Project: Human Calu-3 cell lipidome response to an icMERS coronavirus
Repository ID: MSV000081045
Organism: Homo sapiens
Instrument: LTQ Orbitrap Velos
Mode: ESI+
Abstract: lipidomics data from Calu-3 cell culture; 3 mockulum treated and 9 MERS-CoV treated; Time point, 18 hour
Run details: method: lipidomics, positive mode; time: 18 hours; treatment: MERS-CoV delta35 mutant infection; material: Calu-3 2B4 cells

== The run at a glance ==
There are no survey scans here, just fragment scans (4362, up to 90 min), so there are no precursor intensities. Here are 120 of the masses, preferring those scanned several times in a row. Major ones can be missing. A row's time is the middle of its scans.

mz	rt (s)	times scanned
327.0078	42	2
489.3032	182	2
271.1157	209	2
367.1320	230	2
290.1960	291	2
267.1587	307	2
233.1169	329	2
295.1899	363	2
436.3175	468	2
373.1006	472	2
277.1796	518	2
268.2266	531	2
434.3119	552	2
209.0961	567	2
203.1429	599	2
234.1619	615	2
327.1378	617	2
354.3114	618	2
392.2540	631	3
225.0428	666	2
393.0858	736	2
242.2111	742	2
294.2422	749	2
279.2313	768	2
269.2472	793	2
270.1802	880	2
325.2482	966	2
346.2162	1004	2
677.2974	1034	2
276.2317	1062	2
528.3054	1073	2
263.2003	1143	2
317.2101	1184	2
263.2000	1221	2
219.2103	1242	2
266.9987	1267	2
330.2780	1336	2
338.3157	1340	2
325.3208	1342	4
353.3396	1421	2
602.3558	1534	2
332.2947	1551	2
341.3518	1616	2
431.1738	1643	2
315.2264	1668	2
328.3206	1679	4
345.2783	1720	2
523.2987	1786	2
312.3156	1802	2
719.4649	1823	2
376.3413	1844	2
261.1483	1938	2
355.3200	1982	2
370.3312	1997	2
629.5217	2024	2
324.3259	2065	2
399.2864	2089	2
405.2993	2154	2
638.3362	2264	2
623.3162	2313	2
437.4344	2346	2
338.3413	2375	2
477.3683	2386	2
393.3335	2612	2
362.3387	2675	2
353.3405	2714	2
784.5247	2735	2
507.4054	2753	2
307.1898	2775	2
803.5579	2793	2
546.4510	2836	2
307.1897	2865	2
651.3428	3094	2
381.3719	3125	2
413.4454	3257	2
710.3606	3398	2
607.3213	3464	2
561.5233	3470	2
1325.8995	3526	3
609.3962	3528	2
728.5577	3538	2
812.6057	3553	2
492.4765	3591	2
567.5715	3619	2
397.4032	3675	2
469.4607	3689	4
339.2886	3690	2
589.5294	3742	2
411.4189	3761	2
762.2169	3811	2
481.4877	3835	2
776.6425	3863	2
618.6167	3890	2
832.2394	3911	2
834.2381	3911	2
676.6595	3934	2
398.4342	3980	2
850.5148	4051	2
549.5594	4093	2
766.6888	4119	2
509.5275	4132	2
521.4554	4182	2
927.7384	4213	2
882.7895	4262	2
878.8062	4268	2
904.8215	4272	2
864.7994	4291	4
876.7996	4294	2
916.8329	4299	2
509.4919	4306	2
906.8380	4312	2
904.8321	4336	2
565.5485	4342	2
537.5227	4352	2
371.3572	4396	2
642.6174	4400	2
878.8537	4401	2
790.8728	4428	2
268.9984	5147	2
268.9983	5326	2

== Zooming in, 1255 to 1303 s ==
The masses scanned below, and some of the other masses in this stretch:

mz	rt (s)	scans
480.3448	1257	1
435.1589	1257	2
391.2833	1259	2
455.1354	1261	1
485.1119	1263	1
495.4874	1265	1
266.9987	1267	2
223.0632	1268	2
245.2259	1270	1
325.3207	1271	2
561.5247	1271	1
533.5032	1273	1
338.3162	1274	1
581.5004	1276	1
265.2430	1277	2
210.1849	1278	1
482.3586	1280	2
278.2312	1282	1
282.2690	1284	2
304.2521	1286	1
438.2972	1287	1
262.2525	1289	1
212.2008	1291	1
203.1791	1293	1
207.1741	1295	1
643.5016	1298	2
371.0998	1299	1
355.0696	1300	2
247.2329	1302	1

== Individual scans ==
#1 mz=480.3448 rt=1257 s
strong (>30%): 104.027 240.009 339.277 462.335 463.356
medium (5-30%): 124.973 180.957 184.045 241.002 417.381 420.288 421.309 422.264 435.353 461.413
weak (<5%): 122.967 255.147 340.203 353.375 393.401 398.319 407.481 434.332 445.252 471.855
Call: Tentative composition C24H51NO6P+. This scan alone may not settle the call. Estimated probability 0.73.
Peak assignments: m/z 462.335 C24H49NO5P+; m/z 420.288 C21H43NO5P+

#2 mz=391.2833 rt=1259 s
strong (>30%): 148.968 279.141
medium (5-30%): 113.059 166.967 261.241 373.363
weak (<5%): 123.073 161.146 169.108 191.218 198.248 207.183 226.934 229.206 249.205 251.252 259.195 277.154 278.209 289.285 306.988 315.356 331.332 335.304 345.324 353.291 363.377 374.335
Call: Tentative composition C24H39O4+. Some main peaks are unassigned, so the spectrum may be mixed.

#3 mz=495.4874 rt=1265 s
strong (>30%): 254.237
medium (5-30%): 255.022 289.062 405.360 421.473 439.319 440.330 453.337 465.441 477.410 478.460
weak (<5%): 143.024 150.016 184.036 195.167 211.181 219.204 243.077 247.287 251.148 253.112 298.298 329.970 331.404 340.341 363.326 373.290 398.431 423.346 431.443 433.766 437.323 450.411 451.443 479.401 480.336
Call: Tentative composition C31H63N2O2+. This scan alone may not settle the call.

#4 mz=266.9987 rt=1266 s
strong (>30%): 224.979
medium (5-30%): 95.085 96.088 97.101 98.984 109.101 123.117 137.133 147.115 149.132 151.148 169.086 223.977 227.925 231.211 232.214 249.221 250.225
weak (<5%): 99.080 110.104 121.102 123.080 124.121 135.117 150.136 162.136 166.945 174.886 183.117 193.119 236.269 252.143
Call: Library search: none. No formula scored well.

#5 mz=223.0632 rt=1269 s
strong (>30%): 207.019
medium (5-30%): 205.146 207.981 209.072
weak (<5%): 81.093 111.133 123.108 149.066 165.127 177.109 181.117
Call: Reads as siloxane background ion. This scan alone may not settle the call. Estimated probability 0.93.

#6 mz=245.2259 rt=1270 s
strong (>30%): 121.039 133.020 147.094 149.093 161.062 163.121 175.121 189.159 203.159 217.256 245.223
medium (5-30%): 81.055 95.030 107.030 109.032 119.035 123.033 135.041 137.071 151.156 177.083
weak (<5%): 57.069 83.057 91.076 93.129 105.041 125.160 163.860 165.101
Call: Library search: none. No formula scored well.

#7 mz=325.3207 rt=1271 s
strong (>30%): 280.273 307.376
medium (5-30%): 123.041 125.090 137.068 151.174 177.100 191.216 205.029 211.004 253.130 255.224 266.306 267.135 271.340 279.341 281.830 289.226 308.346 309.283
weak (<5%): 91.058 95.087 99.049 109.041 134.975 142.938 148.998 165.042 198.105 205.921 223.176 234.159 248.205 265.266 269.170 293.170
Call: Ion formula C20H41N2O+; adduct and structure open. This scan alone may not settle the call.

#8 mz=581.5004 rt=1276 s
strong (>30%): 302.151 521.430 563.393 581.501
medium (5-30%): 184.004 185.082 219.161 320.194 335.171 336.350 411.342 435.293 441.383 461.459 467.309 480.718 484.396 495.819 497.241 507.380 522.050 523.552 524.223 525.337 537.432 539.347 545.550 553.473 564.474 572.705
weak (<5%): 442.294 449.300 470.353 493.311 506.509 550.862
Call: Tentative composition C36H66N2NaO2+. Another ion of the same compound would help confirm this.

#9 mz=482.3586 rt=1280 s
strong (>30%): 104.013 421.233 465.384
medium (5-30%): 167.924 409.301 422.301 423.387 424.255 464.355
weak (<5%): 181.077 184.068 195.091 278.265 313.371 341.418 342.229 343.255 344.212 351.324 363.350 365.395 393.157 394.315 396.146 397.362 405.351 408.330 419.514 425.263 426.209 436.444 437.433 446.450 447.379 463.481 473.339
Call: Tentative composition C24H53NO6P+. This scan alone may not settle the call.

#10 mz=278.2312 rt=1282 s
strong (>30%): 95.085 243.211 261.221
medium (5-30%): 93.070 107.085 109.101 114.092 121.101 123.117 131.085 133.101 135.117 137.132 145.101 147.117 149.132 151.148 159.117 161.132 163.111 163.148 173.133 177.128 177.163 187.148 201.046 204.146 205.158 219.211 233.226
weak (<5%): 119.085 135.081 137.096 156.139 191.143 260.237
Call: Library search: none. No formula scored well.

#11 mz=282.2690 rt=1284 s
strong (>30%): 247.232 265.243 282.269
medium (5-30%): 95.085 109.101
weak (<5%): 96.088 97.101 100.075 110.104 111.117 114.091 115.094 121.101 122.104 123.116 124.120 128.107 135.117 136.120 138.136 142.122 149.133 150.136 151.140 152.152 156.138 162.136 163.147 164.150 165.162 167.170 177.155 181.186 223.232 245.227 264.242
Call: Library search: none. No formula scored well. Mass differences fit NH3 to 265.243, H2O + NH3 to 247.232.

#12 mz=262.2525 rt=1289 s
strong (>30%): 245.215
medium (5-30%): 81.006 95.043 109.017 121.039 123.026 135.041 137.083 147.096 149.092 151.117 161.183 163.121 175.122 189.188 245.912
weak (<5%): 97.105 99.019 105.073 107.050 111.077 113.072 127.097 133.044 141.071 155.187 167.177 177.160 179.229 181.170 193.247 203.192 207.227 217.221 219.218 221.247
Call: Tentative composition C18H32N+.

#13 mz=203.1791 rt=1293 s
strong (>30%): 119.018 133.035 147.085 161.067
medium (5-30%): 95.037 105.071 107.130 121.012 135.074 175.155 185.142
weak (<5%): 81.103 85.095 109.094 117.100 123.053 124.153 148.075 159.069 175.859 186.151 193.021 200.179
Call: Ion formula C15H23+; adduct and structure open. This scan alone may not settle the call. Some main peaks are unassigned, so the spectrum may be mixed.

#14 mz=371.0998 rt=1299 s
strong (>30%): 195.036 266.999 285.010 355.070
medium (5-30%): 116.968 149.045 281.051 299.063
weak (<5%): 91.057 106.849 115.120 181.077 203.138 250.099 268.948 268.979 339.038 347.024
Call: Reads as siloxane background ion. Estimated probability 0.95.

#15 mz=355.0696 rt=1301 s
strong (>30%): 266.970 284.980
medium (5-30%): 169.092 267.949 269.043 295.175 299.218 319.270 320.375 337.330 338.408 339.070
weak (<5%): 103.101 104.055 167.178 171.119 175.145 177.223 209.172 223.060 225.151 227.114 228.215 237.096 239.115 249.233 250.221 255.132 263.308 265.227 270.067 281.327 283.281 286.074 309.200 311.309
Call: Reads as siloxane background ion. This scan alone may not settle the call. Estimated probability 0.93.

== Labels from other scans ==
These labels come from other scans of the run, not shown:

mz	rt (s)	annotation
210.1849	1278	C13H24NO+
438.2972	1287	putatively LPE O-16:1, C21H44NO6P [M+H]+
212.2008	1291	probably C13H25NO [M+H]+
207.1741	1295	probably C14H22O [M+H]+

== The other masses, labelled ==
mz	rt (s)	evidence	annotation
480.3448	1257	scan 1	tentatively C24H51NO6P+
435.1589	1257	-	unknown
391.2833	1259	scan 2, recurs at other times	tentatively C24H39O4+ (the spectrum may be mixed) (perhaps background, or a peak's tail)
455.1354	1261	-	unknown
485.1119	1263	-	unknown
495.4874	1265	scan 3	tentatively C31H63N2O2+
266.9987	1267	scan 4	unknown
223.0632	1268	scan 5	probably a siloxane background ion
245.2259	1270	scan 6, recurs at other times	unknown (perhaps background, or a peak's tail)
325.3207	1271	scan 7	probably C20H41N2O+
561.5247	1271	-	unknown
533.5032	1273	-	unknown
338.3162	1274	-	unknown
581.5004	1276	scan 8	tentatively C36H66N2NaO2+
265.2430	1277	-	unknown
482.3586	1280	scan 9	tentatively C24H53NO6P+
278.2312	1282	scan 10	unknown
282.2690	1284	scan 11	unknown
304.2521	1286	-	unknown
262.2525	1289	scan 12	tentatively C18H32N+
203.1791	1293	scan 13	probably C15H23+ (the spectrum may be mixed)
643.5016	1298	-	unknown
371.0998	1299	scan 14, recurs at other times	probably a siloxane background ion (perhaps background, or a peak's tail)
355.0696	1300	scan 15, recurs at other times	probably a siloxane background ion (perhaps background, or a peak's tail)
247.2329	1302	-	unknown